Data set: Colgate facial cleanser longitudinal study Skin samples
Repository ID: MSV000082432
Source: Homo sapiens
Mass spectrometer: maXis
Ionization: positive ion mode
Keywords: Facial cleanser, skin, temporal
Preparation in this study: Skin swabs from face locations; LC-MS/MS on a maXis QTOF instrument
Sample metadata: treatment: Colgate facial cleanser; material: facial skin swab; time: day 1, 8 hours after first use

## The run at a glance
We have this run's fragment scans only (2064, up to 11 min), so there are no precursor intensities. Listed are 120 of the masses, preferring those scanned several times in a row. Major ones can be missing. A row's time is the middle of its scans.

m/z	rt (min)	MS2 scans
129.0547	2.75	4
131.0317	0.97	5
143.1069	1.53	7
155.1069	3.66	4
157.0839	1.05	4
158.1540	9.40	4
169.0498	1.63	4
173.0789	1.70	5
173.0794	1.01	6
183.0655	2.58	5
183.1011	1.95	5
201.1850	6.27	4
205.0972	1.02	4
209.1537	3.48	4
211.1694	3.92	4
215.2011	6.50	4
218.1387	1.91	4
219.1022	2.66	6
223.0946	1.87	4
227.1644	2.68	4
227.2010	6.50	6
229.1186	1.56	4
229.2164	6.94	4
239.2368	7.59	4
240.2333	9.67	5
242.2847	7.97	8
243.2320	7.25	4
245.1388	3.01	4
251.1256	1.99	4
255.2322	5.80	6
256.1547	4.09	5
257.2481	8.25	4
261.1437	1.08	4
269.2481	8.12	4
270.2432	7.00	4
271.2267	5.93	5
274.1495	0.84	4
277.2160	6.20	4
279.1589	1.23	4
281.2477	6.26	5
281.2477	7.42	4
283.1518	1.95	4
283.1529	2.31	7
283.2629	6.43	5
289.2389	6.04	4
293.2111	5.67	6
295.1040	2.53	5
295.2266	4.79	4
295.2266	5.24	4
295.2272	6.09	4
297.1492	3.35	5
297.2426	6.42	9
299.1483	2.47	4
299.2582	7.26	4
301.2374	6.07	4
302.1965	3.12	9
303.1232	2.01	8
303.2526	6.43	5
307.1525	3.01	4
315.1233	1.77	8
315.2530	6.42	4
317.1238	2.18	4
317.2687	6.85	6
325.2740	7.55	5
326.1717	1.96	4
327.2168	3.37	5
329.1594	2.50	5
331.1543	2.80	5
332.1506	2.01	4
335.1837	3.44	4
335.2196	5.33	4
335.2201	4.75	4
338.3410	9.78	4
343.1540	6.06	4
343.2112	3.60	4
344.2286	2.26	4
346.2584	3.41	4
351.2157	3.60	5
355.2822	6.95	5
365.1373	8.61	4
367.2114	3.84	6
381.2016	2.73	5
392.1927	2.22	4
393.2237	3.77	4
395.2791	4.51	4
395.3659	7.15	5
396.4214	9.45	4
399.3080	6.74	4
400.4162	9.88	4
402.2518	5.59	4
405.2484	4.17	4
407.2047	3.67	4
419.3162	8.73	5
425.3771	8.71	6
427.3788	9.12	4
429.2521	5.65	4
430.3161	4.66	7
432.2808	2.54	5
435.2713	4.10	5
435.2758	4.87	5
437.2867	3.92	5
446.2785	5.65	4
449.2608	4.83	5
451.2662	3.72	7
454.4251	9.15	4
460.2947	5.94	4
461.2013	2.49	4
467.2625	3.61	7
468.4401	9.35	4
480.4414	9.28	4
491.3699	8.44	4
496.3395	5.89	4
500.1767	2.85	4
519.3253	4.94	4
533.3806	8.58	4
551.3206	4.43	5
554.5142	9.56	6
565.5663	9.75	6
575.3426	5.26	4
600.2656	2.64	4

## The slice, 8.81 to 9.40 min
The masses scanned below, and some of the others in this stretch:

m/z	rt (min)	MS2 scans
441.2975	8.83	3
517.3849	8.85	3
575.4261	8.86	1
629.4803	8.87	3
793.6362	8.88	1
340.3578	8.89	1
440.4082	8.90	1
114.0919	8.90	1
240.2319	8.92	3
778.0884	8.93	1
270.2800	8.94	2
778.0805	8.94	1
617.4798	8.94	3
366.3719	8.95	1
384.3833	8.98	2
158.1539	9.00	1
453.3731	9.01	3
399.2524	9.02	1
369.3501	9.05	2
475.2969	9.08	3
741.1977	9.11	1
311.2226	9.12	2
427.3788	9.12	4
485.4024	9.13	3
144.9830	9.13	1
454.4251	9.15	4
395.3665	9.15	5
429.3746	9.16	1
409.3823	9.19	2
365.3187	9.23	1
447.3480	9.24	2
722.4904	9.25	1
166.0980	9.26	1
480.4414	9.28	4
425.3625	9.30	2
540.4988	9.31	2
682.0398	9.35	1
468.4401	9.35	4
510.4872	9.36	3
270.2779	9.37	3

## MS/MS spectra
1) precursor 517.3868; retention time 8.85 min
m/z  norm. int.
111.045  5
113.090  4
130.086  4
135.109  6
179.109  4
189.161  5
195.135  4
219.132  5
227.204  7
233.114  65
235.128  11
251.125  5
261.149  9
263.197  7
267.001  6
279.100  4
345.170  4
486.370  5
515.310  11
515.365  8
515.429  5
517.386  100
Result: Ion C30H54NaO5+, likely [M+Na]+ of C30H54O5; structure open. This scan alone may not settle the call.
Peaks:
  195.135 = C10H20NaO2+
  233.114 = C12H18NaO3+
  251.125 = C12H20NaO4+
  261.149 = C16H21O3+
  263.197 = C15H28NaO2+
  517.386 = precursor

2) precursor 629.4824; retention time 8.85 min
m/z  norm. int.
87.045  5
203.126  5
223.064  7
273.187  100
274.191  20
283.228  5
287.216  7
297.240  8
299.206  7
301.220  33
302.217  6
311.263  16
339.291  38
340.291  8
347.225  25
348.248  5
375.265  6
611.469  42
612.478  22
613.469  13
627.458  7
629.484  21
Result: Precursor loses H2O to 611.469. Fragments with one fitting formula: 87.045 C4H7O2+.

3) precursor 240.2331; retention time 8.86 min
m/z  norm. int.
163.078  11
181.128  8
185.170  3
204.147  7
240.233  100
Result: Tentative composition C15H30NO+. This scan alone may not settle the call.

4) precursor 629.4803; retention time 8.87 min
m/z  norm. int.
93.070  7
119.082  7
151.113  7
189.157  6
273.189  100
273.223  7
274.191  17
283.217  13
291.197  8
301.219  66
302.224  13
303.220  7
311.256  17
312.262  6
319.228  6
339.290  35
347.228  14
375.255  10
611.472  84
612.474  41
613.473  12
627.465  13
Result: Precursor loses H2O to 611.472. Fragments with one fitting formula: 93.070 C7H9+.

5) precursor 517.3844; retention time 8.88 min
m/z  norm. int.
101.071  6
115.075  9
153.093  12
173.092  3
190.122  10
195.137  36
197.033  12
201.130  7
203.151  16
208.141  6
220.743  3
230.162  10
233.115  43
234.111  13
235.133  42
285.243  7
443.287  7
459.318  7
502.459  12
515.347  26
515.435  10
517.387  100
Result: Ion C30H54NaO5+, likely [M+Na]+ of C30H54O5; structure open. This scan alone may not settle the call.
Peaks:
  115.075 = C6H11O2+
  195.137 = C12H19O2+
  233.115 = C12H18NaO3+
  235.133 = C14H19O3+
  285.243 = C17H33O3+
  517.387 = precursor

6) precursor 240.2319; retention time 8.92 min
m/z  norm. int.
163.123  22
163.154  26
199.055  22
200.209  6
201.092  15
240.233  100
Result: Tentative composition C15H30NO+.

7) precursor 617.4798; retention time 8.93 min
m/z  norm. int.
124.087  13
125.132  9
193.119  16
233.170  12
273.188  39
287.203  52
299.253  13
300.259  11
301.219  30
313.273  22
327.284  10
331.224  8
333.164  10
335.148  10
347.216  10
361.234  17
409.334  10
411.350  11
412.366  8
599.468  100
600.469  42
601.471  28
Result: Tentative composition C38H65O6+. This scan alone may not settle the call. Much of the strong signal is not assigned to this ion.

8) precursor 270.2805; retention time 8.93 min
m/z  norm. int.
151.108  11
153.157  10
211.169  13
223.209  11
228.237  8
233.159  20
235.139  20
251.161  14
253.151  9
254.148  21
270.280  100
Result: Tentative composition C17H36NO+. This scan alone may not settle the call.

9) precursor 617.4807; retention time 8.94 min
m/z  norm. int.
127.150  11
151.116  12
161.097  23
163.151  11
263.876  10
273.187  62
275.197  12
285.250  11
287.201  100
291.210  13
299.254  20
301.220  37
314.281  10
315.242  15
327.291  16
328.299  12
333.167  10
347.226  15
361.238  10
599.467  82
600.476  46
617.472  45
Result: Tentative composition C38H65O6+.
Peaks:
  161.097 = C11H13O+
  287.201 = C19H27O2+
  291.210 = C22H27+
  327.291 = C20H39O3+
  333.167 = C19H25O5+
  361.238 = C22H33O4+
  599.467 = C38H63O5+ loss of H2O
  617.472 = precursor

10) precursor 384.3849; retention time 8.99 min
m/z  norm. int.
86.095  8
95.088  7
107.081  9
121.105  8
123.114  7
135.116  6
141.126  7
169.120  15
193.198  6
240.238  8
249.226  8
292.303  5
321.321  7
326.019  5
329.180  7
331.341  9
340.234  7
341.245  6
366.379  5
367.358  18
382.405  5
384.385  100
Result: Tentative composition C24H50NO2+.

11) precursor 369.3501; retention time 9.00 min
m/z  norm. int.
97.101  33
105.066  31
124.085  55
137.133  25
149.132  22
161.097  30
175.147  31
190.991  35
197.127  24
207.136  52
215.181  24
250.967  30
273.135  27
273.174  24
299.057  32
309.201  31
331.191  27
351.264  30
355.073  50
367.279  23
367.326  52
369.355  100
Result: Fragments with one fitting formula: 137.133 C10H17+, 97.101 C7H13+.

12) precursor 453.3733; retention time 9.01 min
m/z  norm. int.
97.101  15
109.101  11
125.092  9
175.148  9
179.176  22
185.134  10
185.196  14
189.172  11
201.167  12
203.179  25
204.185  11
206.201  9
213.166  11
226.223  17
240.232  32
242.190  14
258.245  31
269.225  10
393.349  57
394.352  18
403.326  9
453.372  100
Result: Tentative composition C31H49O2+.

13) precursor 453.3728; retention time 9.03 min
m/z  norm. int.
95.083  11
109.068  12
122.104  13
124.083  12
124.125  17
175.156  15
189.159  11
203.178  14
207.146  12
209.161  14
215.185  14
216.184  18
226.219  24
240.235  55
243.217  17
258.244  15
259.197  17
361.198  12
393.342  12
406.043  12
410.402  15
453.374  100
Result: Tentative composition C31H49O2+. This scan alone may not settle the call. Much of the strong signal is not assigned to this ion.

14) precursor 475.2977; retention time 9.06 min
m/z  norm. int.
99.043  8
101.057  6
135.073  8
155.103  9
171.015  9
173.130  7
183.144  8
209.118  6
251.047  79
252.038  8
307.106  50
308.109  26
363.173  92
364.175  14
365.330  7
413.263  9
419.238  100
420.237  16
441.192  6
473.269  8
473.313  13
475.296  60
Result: Tentative composition C28H44O4P+. This scan alone may not settle the call.

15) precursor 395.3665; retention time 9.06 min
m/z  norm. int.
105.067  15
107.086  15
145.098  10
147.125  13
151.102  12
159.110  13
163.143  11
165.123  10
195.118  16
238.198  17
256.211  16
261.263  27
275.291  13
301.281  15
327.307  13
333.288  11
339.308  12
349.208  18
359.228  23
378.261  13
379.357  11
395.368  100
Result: Tentative composition C29H47+. This scan alone may not settle the call. Much of the strong signal is not assigned to this ion.

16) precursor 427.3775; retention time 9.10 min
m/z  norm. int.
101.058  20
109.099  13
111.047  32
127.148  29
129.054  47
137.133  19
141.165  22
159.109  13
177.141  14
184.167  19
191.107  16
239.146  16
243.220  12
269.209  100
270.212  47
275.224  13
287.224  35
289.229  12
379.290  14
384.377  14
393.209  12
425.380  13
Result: Tentative composition C26H51O4+.

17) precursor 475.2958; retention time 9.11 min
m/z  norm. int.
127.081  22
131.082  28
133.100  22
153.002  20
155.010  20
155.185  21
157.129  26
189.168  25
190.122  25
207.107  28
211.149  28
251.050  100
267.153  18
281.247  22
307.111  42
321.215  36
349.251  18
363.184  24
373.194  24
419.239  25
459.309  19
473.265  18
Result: Tentative composition C28H44O4P+. This scan alone may not settle the call. Much of the strong signal is not assigned to this ion.

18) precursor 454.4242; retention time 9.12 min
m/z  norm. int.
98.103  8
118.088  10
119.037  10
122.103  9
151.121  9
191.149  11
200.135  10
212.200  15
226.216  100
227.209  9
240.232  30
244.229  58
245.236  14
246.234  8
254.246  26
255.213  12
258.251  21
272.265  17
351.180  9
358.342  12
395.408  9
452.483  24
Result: Tentative composition C28H56NO3+.
Peaks:
  212.200 = C13H26NO+
  226.216 = C14H28NO+
  240.232 = C15H30NO+
  254.246 = C16H32NO+

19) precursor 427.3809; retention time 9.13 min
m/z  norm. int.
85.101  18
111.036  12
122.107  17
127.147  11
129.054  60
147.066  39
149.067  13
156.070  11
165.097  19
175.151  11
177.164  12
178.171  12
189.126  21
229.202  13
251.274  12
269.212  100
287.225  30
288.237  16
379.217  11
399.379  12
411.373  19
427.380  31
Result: Tentative composition C26H51O4+. This scan alone may not settle the call.
Peaks:
  85.101 = C6H13+
  127.147 = C9H19+
  129.054 = C6H9O3+
  147.066 = C6H11O4+
  177.164 = C13H21+
  189.126 = C13H17O+
  251.274 = C18H35+
  269.212 = C16H29O3+
  427.380 = precursor
Chance of each structure for C26H50O4 [M+H]+:
  bis(8-methylnonyl) hexanedioate, CC(C)CCCCCCCOC(=O)CCCCC(=O)OCCCCCCCC(C)C, p=27%
  didecyl hexanedioate, CCCCCCCCCCOC(=O)CCCCC(=O)OCCCCCCCCCC, p=8%
  bis(2-methylnonan-2-yl) hexanedioate, CCCCCCCC(C)(C)OC(=O)CCCCC(=O)OC(C)(C)CCCCCCC, p=4%
  something else, p=61%

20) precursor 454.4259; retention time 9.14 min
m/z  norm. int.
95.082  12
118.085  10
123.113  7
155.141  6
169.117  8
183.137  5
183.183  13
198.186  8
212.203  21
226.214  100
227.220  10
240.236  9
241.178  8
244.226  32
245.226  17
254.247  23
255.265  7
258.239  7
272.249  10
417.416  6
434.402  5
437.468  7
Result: Tentative composition C28H56NO3+. Much of the strong signal is not assigned to this ion.

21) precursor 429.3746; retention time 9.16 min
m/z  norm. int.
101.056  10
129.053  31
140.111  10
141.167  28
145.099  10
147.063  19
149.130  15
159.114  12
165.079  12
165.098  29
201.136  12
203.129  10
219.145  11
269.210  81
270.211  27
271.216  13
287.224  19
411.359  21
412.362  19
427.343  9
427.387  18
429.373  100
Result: Tentative composition C29H49O2+. This scan alone may not settle the call. Much of the strong signal is not assigned to this ion.

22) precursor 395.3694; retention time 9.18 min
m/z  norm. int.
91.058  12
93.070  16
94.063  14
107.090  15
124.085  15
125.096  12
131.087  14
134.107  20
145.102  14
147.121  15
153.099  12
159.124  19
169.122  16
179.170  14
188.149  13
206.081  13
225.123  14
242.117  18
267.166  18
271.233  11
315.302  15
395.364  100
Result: Tentative composition C29H47+. This scan alone may not settle the call. Much of the strong signal is not assigned to this ion.

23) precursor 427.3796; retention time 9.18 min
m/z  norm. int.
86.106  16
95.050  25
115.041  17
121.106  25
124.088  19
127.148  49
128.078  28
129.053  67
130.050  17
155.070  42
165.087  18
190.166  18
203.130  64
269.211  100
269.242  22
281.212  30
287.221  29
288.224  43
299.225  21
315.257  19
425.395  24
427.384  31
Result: Tentative composition C26H51O4+. This scan alone may not settle the call.

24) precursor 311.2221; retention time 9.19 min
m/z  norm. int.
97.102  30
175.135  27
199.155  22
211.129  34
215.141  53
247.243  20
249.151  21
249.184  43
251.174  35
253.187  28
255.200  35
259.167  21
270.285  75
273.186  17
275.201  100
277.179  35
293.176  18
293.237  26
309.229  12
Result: Tentative composition C18H31O4+. This scan alone may not settle the call.

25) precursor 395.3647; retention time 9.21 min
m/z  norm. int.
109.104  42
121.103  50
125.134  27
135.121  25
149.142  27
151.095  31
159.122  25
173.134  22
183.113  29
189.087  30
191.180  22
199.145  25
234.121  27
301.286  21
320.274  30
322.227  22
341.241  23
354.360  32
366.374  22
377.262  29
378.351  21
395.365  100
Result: Tentative composition C29H47+. This scan alone may not settle the call. Much of the strong signal is not assigned to this ion.

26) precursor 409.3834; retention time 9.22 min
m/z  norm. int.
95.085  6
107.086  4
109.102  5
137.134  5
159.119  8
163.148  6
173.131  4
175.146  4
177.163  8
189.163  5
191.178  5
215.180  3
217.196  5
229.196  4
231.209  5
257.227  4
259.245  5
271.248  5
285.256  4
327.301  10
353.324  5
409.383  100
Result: Composition C30H49+; not identified further.
Peaks:
  95.085 = C7H11+
  107.086 = C8H11+
  109.102 = C8H13+
  163.148 = C12H19+
  173.131 = C13H17+
  177.163 = C13H21+
  189.163 = C14H21+
  191.178 = C14H23+
  215.180 = C16H23+
  217.196 = C16H25+
  229.196 = C17H25+
  231.209 = C17H27+
  257.227 = C19H29+
  285.256 = C21H33+
  409.383 = precursor

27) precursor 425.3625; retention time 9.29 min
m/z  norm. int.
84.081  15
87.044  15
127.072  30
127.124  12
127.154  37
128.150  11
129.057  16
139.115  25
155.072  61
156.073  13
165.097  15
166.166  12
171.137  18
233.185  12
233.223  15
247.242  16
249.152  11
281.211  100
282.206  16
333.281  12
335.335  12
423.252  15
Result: Fragments with one fitting formula: 127.124 C7H15N2+, 87.044 C4H7O2+, 84.081 C5H10N+. Possible markers: 84.081 (lysine or pipecolate immonium).

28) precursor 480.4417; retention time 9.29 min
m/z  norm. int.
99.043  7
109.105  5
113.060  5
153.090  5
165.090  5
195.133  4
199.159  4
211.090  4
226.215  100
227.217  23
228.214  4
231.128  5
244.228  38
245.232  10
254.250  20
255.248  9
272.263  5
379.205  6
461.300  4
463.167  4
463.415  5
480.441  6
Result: Tentative composition C30H58NO3+. This scan alone may not settle the call.
Peaks:
  113.060 = C6H9O2+
  153.090 = C9H13O2+
  165.090 = C10H13O2+
  226.215 = C14H28NO+
  244.228 = C14H30NO2+
  463.415 = C30H55O3+ loss of NH3
  480.441 = precursor

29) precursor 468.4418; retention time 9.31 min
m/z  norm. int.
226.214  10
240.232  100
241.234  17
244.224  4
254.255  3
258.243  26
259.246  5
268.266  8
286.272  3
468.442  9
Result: Tentative composition C29H58NO3+. This scan alone may not settle the call.
Peaks:
  240.232 = C15H30NO+
  258.243 = C15H32NO2+
  468.442 = precursor

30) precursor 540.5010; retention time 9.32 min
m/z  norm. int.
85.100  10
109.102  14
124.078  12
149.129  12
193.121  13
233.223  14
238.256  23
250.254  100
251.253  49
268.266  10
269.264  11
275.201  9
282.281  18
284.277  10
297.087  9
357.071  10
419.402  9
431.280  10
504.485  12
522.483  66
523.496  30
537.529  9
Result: Composition C33H66NO4+; not identified further. This scan alone may not settle the call.
Peaks:
  85.100 = C6H13+
  109.102 = C8H13+
  193.121 = C12H17O2+
  250.254 = C17H32N+
  275.201 = C18H27O2+
  522.483 = C33H64NO3+ loss of H2O

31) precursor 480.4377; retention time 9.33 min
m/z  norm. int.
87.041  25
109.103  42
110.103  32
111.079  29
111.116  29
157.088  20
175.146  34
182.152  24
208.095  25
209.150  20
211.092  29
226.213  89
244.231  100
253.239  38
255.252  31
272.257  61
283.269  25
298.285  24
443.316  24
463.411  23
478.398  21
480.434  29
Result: Tentative composition C30H58NO3+. This scan alone may not settle the call. Much of the strong signal is not assigned to this ion.

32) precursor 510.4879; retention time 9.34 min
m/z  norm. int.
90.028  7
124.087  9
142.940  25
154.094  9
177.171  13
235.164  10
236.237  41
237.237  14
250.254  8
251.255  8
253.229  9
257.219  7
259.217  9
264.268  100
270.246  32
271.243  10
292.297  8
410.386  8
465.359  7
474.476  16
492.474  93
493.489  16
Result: Likely the lipid Cer 32:1;O2 (C32H63NO3, [M+H]+).
Peaks:
  236.237 = C16H30N+
  250.254 = C17H32N+
  264.268 = C18H34N+
  271.243 = C20H31+
  292.297 = C20H38N+
  492.474 = C32H62NO2+ loss of H2O

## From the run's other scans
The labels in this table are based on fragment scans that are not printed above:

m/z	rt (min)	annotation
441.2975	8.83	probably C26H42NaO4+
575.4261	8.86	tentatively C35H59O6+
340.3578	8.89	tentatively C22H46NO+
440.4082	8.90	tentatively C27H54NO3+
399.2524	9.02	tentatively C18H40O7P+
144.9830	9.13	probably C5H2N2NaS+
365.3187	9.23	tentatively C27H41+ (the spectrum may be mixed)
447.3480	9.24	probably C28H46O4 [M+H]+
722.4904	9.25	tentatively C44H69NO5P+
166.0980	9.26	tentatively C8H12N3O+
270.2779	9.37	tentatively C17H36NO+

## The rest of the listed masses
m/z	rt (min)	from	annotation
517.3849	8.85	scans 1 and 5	probably C30H54O5 [M+Na]+
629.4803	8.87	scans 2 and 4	unlabelled
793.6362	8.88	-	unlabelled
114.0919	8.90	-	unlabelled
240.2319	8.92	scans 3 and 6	tentatively C15H30NO+
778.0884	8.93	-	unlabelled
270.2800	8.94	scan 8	tentatively C17H36NO+
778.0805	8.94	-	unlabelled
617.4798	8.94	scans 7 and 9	tentatively C38H65O6+ (the spectrum may be mixed)
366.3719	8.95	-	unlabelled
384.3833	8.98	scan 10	tentatively C24H50NO2+
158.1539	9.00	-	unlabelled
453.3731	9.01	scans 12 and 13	tentatively C31H49O2+
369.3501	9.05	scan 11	unlabelled
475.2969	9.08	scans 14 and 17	tentatively C28H44O4P+
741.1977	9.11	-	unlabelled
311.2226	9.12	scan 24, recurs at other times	tentatively C18H31O4+ (perhaps background, or a peak's tail)
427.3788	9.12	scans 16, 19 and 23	tentatively C26H51O4+
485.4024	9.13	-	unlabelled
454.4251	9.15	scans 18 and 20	tentatively C28H56NO3+
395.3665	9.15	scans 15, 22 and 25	tentatively C29H47+ (the spectrum may be mixed)
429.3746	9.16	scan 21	tentatively C29H49O2+ (the spectrum may be mixed)
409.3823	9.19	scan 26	C30H49+
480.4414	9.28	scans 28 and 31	tentatively C30H58NO3+
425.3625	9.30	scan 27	unlabelled
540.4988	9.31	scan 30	probably C33H66NO4+
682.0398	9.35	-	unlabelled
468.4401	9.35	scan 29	tentatively C29H58NO3+
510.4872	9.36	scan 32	likely Cer 32:1;O2, C32H63NO3 [M+H]+